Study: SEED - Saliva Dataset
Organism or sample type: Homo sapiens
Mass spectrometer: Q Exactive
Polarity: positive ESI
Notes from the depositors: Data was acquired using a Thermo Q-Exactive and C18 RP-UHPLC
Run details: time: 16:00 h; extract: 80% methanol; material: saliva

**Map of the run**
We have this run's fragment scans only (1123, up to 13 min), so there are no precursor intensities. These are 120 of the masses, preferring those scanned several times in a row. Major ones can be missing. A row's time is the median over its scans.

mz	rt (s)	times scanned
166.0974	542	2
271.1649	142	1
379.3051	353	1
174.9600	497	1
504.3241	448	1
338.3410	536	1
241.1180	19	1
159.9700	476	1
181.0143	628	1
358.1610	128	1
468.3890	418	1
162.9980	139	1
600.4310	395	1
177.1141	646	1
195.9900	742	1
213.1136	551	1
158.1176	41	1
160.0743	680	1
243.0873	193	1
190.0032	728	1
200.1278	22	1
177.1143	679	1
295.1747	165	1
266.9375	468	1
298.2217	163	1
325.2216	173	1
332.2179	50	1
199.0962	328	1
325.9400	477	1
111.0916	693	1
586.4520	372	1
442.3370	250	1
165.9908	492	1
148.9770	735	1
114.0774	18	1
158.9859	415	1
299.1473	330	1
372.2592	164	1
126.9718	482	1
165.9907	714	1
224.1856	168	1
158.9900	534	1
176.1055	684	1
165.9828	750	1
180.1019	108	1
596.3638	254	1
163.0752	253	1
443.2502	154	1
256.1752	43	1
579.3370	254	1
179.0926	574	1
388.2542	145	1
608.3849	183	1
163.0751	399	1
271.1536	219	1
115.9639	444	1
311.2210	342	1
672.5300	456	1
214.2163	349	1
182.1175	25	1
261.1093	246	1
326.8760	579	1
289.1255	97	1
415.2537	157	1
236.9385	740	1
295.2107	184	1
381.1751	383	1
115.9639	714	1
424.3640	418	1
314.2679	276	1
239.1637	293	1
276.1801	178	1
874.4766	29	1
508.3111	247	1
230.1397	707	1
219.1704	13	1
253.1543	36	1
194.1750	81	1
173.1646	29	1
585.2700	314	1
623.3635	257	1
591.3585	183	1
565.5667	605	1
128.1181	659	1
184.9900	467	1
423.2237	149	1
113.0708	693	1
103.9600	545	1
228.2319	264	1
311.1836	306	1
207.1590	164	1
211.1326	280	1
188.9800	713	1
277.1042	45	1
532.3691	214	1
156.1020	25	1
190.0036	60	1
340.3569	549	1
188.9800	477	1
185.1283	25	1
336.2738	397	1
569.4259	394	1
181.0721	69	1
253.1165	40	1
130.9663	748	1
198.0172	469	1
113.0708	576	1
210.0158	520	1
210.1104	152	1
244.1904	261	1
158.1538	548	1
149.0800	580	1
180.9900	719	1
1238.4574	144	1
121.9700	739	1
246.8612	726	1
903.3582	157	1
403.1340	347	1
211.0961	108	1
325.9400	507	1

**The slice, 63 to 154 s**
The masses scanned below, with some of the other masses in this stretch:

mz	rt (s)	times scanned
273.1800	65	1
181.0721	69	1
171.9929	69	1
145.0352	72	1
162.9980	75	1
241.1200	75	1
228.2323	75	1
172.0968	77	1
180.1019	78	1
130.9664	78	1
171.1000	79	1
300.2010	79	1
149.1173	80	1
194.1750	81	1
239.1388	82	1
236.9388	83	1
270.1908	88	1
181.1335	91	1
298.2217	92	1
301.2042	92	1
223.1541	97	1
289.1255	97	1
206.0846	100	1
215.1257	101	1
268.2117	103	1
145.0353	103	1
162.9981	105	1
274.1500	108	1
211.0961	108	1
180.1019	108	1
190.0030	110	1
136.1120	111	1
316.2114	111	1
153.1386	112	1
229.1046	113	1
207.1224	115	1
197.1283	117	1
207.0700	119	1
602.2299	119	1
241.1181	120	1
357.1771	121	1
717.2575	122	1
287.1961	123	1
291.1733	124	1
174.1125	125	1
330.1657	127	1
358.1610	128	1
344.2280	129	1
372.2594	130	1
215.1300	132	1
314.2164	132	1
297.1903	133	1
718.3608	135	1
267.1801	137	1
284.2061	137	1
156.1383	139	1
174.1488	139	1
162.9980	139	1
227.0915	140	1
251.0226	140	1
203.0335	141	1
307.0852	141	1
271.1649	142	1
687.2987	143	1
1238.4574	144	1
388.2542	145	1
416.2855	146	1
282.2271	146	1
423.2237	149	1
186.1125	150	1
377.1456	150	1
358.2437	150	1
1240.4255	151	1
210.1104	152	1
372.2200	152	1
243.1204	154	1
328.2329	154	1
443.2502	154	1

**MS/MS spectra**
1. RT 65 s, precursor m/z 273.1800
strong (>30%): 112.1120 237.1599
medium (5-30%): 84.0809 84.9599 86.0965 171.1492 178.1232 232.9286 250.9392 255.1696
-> C13H25N2O4+; most likely C13H24N2O4 as [M+H]+. No structure assigned. Estimated probability 0.81.
Fragment ions:
- 255.1696 C13H23N2O3+
- 237.1599 C13H21N2O2+
- 178.1232 C11H16NO+
- 171.1492 C9H19N2O+
- 112.1120 C7H14N+
- 86.0965 C5H12N+
- 84.0809 C5H10N+

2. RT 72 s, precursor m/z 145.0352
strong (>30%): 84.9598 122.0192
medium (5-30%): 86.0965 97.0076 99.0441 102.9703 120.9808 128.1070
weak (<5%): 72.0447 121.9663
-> Small ions: 99.0441 C5H7O2+.

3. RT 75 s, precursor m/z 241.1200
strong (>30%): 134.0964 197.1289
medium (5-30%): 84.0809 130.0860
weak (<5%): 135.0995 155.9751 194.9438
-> Small ions: 134.0964 C9H12N+, 130.0860 C6H12NO2+, 84.0809 C5H10N+. Possible markers: 84.0809 (lysine or pipecolate immonium).

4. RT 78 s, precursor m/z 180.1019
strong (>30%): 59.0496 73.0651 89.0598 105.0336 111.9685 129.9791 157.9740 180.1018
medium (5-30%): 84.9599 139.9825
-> Ion formula C10H14NO2+; adduct and structure open.

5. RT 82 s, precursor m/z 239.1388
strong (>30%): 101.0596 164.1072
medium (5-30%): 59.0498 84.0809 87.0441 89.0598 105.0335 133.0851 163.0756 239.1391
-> Tentative composition C12H19N2O3+. Estimated probability 0.76.
Fragment ions:
- 239.1391 C12H19N2O3+ precursor
- 164.1072 C10H14NO+
- 163.0756 C10H11O2+
- 105.0335 C7H5O+
- 101.0596 C5H9O2+
- 87.0441 C4H7O2+
- 84.0809 C5H10N+
- 59.0498 C3H7O+
Ranked candidates for C12H18N2O3 [M+H]+:
- Cc1cc(C(=O)NCC(=O)O)c(C)n1C(C)C 0.16
- none of these 0.84

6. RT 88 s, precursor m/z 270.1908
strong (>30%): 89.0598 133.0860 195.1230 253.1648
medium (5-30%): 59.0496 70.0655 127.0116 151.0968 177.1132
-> C11H28NO6+; most likely C11H24O6 as [M+NH4]+. No structure assigned. Estimated probability 0.99. Class: Organooxygen compounds.
Fragment ions:
- 253.1648 C11H25O6+
- 195.1230 C8H19O5+
- 151.0968 C6H15O4+
- 133.0860 C6H13O3+
- 89.0598 C4H9O2+
- 59.0496 C3H7O+
Ranked candidates for C11H24O6 [M+NH4]+:
- CC(CO)OCCOCCOCCOCCO (in silico) 0.10
- CC(O)COCCOCCOCCOCCO 0.10
- 2,5,8,11,14-Pentaoxahexadecan-16-ol, COCCOCCOCCOCCOCCO 0.07
- none of these 0.73

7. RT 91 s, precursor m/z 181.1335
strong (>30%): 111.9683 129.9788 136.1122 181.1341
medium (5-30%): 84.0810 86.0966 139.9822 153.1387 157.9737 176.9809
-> Ion formula C10H17N2O+; adduct and structure open.

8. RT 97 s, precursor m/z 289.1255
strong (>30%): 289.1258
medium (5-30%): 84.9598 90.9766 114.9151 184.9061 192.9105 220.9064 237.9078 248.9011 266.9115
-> Likely inorganic or metal-containing ion. Estimated probability 0.80.

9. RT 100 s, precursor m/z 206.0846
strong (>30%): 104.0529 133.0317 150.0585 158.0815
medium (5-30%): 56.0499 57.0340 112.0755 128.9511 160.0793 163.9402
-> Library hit: CCC(=O)NC(CCSC)C(=O)O; C8H15NO3S; [M+H]+.
Fragment ions:
- 160.0793 C7H14NOS+
- 158.0815 C7H12NO3+
- 150.0585 C5H12NO2S+ (*NC(CCSC)C(=O)O)
- 133.0317 C5H9O2S+ (*C(CCSC)C(=O)O)
- 112.0755 C6H10NO+
- 104.0529 C4H10NS+
- 57.0340 C3H5O+
- 56.0499 C3H6N+

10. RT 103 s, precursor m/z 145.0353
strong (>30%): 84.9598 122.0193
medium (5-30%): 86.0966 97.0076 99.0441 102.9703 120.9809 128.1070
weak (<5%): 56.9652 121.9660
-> Small ions: 99.0441 C5H7O2+.

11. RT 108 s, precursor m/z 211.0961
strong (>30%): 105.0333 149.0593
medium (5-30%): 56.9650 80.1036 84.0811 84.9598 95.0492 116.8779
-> Likely 2-(2-Hydroxyethoxy)ethyl benzoate, O=C(OCCOCCO)c1ccccc1 (C11H14O4, [M+H]+). Estimated probability 0.80.
Fragment ions:
- 149.0593 C9H9O2+ (*CCOC(=O)c1ccccc1)
- 105.0333 C7H5O+ benzoyl
- 95.0492 C6H7O+
Ranked candidates for C11H14O4 [M+H]+:
- 2-(2-Hydroxyethoxy)ethyl benzoate, O=C(OCCOCCO)c1ccccc1 0.80
- none of these 0.20

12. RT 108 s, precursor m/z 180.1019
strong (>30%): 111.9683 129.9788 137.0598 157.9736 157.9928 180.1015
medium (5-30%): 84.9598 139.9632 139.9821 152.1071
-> Ion formula C10H14NO2+; adduct and structure open. This scan alone may not settle the call. Much of the strong signal is not assigned to this ion.

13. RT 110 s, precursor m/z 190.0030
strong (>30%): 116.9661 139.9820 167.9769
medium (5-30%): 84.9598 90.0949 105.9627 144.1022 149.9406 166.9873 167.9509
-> Likely inorganic or metal-containing ion. Estimated probability 0.80.

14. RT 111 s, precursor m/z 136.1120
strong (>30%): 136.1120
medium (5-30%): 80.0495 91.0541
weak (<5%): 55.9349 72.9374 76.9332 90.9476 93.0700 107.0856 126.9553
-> Ion formula C9H14N+; adduct and structure open. Estimated probability 1.00.
Fragment ions:
- 136.1120 C9H14N+ precursor
- 107.0856 C8H11+
- 93.0700 C7H9+
- 91.0541 C7H7+
- 80.0495 C5H6N+

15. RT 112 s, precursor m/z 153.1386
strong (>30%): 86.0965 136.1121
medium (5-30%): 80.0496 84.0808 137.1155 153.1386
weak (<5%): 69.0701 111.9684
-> Ion formula C9H17N2+; adduct and structure open. Estimated probability 1.00.
Fragment ions:
- 153.1386 C9H17N2+ precursor
- 136.1121 C9H14N+
- 86.0965 C5H12N+
- 84.0808 C5H10N+
- 80.0496 C5H6N+

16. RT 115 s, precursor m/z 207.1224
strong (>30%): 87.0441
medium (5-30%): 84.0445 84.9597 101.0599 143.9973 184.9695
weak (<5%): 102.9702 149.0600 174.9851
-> C9H19O5+; most likely C9H18O5 as [M+H]+. No structure assigned. Estimated probability 0.96.
Fragment ions:
- 101.0599 C5H9O2+
- 87.0441 C4H7O2+

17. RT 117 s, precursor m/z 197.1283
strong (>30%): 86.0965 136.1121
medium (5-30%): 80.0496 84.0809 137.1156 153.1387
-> C10H17N2O2+; most likely C10H16N2O2 as [M+H]+. No structure assigned. Estimated probability 0.71.
Fragment ions:
- 153.1387 C9H17N2+
- 136.1121 C9H14N+
- 86.0965 C5H12N+
- 84.0809 C5H10N+
- 80.0496 C5H6N+

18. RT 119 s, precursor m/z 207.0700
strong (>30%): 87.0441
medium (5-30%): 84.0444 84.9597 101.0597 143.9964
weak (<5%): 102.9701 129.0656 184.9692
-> Small ions: 101.0597 C5H9O2+, 87.0441 C4H7O2+.

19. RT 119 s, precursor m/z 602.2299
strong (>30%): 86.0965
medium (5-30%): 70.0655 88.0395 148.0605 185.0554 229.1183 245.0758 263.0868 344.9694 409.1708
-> C24H36N5O13+; most likely C24H35N5O13 as [M+H]+. No structure assigned. Estimated probability 0.96.
Fragment ions:
- 263.0868 C9H15N2O7+
- 229.1183 C10H17N2O4+
- 185.0554 C7H9N2O4+
- 148.0605 C5H10NO4+
- 88.0395 C3H6NO2+
- 86.0965 C5H12N+
- 70.0655 C4H8N+

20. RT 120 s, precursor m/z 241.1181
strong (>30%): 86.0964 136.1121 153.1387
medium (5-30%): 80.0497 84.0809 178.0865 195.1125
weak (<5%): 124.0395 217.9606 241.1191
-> Ion formula C11H17N2O4+; adduct and structure open. Estimated probability 0.99.
Fragment ions:
- 241.1191 C11H17N2O4+ precursor
- 195.1125 C10H15N2O2+
- 178.0865 C10H12NO2+
- 153.1387 C9H17N2+
- 136.1121 C9H14N+
- 86.0964 C5H12N+
- 84.0809 C5H10N+
- 80.0497 C5H6N+

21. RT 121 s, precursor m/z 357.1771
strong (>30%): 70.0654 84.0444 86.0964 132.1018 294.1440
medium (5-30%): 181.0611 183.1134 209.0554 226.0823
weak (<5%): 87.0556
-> C15H25N4O6+; most likely C15H24N4O6 as [M+H]+. No structure assigned. Estimated probability 0.99.
Fragment ions:
- 294.1440 C14H20N3O4+
- 226.0823 C9H12N3O4+
- 209.0554 C9H9N2O4+
- 183.1134 C9H15N2O2+
- 181.0611 C8H9N2O3+
- 132.1018 C6H14NO2+
- 87.0556 C3H7N2O+
- 86.0964 C5H12N+
- 84.0444 C4H6NO+
- 70.0654 C4H8N+

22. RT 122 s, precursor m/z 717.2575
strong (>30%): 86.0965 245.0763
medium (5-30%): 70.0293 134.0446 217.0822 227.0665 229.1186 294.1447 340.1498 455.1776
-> Small ions: 86.0965 C5H12N+, 70.0293 C3H4NO+. Possible markers: 86.0965 (leucine or isoleucine immonium).

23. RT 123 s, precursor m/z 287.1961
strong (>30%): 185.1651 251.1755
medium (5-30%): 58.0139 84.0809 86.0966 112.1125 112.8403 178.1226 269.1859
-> Ion formula C14H27N2O4+; adduct and structure open. Estimated probability 0.99.
Fragment ions:
- 269.1859 C14H25N2O3+
- 251.1755 C14H23N2O2+
- 185.1651 C10H21N2O+
- 178.1226 C11H16NO+
- 112.1125 C7H14N+
- 86.0966 C5H12N+
- 84.0809 C5H10N+

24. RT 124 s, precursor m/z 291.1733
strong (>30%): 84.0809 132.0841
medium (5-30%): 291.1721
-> C13H27N2O3S+; most likely C13H26N2O3S as [M+H]+. No structure assigned. This scan alone may not settle the call. Estimated probability 0.89.
Fragment ions:
- 291.1721 C13H27N2O3S+ precursor
- 132.0841 C6H14NS+
- 84.0809 C5H10N+

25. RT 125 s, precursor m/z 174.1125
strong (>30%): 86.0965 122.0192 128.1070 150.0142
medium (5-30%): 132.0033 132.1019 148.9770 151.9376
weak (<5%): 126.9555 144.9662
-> C8H16NO3+; most likely C8H15NO3 as [M+H]+. No structure assigned. Estimated probability 0.98.
Fragment ions:
- 132.1019 C6H14NO2+
- 128.1070 C7H14NO+
- 86.0965 C5H12N+
Ranked candidates for C8H15NO3 [M+H]+:
- N-acetyl-l-leucine, CC(=O)NC(CC(C)C)C(=O)O 0.19
- N-Acetyl-allo-isoleucine, CCC(C)C(NC(C)=O)C(=O)O 0.12
- N-acetyl-d-norleucine, CCCCC(NC(C)=O)C(=O)O 0.10
- none of these 0.59

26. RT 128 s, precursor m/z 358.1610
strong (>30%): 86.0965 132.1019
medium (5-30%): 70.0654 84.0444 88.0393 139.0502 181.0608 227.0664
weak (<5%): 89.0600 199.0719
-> C15H24N3O7+; most likely C15H23N3O7 as [M+H]+. No structure assigned. Estimated probability 0.92.
Fragment ions:
- 227.0664 C9H11N2O5+
- 199.0719 C8H11N2O4+
- 181.0608 C8H9N2O3+
- 139.0502 C6H7N2O2+
- 132.1019 C6H14NO2+
- 88.0393 C3H6NO2+
- 86.0965 C5H12N+
- 84.0444 C4H6NO+
- 70.0654 C4H8N+
Ranked candidates for C15H23N3O7 [M+H]+:
- CCC(C)C(NC(=O)C(CC(=O)O)NC(=O)C1CCC(=O)N1)C(=O)O (in silico) 0.14
- none of these 0.86

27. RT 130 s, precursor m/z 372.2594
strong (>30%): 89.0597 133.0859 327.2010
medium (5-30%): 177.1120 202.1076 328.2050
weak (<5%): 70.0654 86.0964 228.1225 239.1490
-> C16H38NO8+; most likely C16H34O8 as [M+NH4]+. No structure assigned. Estimated probability 0.93.
Fragment ions:
- 327.2010 C14H31O8+
- 202.1076 C9H16NO4+
- 177.1120 C8H17O4+
- 133.0859 C6H13O3+
- 89.0597 C4H9O2+
Ranked candidates for C16H34O8 [M+NH4]+:
- CCOCCOCCOCCOCCOCCOCCOCCO 0.20
- none of these 0.80

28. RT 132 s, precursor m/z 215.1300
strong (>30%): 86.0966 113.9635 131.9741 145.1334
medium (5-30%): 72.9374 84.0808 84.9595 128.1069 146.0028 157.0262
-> Likely inorganic or metal-containing ion. This scan alone may not settle the call. Estimated probability 0.78.

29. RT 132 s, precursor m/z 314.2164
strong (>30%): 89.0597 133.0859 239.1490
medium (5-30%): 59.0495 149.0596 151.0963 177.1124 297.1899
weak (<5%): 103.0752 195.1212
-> C13H32NO7+; most likely C13H28O7 as [M+NH4]+. No structure assigned. Estimated probability 0.99.
Fragment ions:
- 297.1899 C13H29O7+
- 239.1490 C10H23O6+
- 151.0963 C6H15O4+
- 149.0596 C9H9O2+
- 133.0859 C6H13O3+
- 103.0752 C5H11O2+
- 89.0597 C4H9O2+
- 59.0495 C3H7O+

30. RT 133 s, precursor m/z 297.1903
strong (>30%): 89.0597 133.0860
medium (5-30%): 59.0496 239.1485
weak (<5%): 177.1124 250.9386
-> Appears at about the same time as scan 29, and together they fit one molecule, C13H28O7, as [M+NH4]+ there and [M+H]+ here. That would make the ion C13H29O7+.
Fragment ions:
- 239.1485 C10H23O6+
- 133.0860 C6H13O3+
- 89.0597 C4H9O2+
- 59.0496 C3H7O+
Ranked candidates for C13H28O7 [M+H]+:
- hexaethylene glycol monomethyl ether, COCCOCCOCCOCCOCCOCCO 0.19
- CC(CO)OCCOCCOCCOCCOCCO (in silico) 0.11
- OCCCOCCOCCOCCOCCOCCO 0.10
- CC(O)COCCOCCOCCOCCOCCO 0.09
- none of these 0.51

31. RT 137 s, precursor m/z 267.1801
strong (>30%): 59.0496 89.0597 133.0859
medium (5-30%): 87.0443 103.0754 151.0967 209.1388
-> Ion formula C12H27O6+; adduct and structure open. Estimated probability 1.00.
Fragment ions:
- 209.1388 C9H21O5+
- 151.0967 C6H15O4+
- 133.0859 C6H13O3+
- 103.0754 C5H11O2+
- 89.0597 C4H9O2+
- 87.0443 C4H7O2+
- 59.0496 C3H7O+

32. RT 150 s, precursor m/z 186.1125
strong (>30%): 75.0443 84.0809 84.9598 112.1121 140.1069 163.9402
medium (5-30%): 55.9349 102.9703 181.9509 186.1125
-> Ion formula C9H16NO3+; adduct and structure open. This scan alone may not settle the call. Much of the strong signal is not assigned to this ion.

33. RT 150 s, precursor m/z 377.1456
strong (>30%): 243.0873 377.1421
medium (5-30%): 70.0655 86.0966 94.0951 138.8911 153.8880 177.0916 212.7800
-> Small ions: 86.0966 C5H12N+, 70.0655 C4H8N+. Ranked ion formulas (unconfirmed): C17H21N4O6+, score 0.40.

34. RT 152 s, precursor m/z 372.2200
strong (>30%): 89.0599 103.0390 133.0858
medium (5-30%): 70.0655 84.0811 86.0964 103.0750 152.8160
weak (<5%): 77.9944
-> Ranked ion formulas (unconfirmed): C19H34NO4S+, score 0.90. The first would be C19H33NO4S as [M+H]+. Assuming C19H34NO4S+: peaks explained: 103.0750 C5H11O2+, 103.0390 C4H7O3+, 86.0964 C5H12N+, 84.0811 C5H10N+, 70.0655 C4H8N+.

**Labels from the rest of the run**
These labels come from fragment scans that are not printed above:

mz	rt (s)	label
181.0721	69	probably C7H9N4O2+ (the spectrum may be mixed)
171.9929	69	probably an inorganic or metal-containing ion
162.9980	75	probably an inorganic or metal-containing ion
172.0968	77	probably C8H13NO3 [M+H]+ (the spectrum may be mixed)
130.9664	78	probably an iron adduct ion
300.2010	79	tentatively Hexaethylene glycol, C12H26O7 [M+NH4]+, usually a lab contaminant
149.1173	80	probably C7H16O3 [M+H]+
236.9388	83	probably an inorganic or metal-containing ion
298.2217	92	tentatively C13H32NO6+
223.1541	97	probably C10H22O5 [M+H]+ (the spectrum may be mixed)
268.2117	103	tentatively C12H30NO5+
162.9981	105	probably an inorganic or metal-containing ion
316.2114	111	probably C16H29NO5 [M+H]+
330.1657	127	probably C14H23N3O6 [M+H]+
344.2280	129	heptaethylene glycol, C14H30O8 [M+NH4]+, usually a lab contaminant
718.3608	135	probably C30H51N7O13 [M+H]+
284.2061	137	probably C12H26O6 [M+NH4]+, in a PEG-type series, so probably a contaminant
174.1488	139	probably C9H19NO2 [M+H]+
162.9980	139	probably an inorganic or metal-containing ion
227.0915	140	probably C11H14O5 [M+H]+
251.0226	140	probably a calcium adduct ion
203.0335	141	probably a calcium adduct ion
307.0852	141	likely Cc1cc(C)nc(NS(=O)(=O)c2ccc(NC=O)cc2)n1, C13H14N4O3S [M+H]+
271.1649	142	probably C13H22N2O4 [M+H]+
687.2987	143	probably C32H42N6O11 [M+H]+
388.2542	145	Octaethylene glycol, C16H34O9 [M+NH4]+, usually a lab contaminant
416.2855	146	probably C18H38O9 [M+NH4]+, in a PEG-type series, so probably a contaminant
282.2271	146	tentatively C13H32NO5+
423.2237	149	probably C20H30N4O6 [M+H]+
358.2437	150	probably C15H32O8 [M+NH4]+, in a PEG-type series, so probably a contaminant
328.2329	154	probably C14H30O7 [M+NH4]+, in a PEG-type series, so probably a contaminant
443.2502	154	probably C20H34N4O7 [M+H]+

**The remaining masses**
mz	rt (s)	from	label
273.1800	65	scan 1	probably C13H24N2O4 [M+H]+
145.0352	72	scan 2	unassigned
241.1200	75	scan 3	unassigned
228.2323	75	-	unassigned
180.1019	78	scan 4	probably C10H14NO2+
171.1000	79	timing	probably [M+Na]+ of the molecule that gives 149.1173 (C7H16O3)
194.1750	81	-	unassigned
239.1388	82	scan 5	tentatively C12H19N2O3+
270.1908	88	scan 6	probably C11H24O6 [M+NH4]+
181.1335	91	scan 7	probably C10H17N2O+
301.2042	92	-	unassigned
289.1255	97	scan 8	probably an inorganic or metal-containing ion
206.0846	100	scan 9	putatively CCC(=O)NC(CCSC)C(=O)O, C8H15NO3S [M+H]+
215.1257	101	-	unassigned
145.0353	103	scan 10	unassigned
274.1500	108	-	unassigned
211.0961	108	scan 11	likely 2-(2-Hydroxyethoxy)ethyl benzoate, C11H14O4 [M+H]+, usually a lab contaminant
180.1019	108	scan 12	probably C10H14NO2+ (the spectrum may be mixed)
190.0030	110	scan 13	probably an inorganic or metal-containing ion
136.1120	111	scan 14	C9H14N+
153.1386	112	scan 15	C9H17N2+
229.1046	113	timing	probably [M+Na]+ of the molecule that gives 207.1224 (C9H18O5)
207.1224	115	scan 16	probably C9H18O5 [M+H]+
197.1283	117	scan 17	probably C10H16N2O2 [M+H]+
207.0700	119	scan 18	unassigned
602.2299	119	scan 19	probably C24H35N5O13 [M+H]+
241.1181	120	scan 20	C11H17N2O4+
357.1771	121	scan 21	probably C15H24N4O6 [M+H]+
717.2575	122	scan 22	unassigned
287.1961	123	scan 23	C14H27N2O4+
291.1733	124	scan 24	probably C13H26N2O3S [M+H]+
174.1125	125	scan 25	probably C8H15NO3 [M+H]+
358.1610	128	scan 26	probably C15H23N3O7 [M+H]+
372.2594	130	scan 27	probably C16H34O8 [M+NH4]+, in a PEG-type series, so probably a contaminant
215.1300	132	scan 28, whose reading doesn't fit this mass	unassigned
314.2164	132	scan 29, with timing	probably [M+NH4]+ of the molecule that gives 297.1903 (C13H28O7)
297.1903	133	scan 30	probably C13H28O7 [M+H]+
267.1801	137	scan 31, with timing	probably [M+H]+ of the molecule that gives 284.2061 (C12H26O6), in a PEG-type series, so probably a contaminant
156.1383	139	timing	probably [M+H-H2O]+ of the molecule that gives 174.1488 (C9H19NO2)
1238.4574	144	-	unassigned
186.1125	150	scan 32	probably C9H16NO3+ (the spectrum may be mixed)
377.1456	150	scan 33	unassigned
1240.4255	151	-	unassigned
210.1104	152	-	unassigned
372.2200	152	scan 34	unassigned
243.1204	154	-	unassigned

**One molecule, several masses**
- At 80 s, 2 masses probably come from one molecule, C7H16O3: 149.1173 [M+H]+ and 171.1000 [M+Na]+.
- At 115 s, 2 masses probably come from one molecule, C9H18O5: 207.1224 [M+H]+ and 229.1046 [M+Na]+.
- At 133 s, 2 masses probably come from one molecule, C13H28O7: 297.1903 [M+H]+ and 314.2164 [M+NH4]+.
- At 137 s, 2 masses probably come from one molecule, C12H26O6, in a PEG-type series, so probably a contaminant: 284.2061 [M+NH4]+ and 267.1801 [M+H]+.
- At 139 s, 2 masses probably come from one molecule, C9H19NO2: 174.1488 [M+H]+ and 156.1383 [M+H-H2O]+.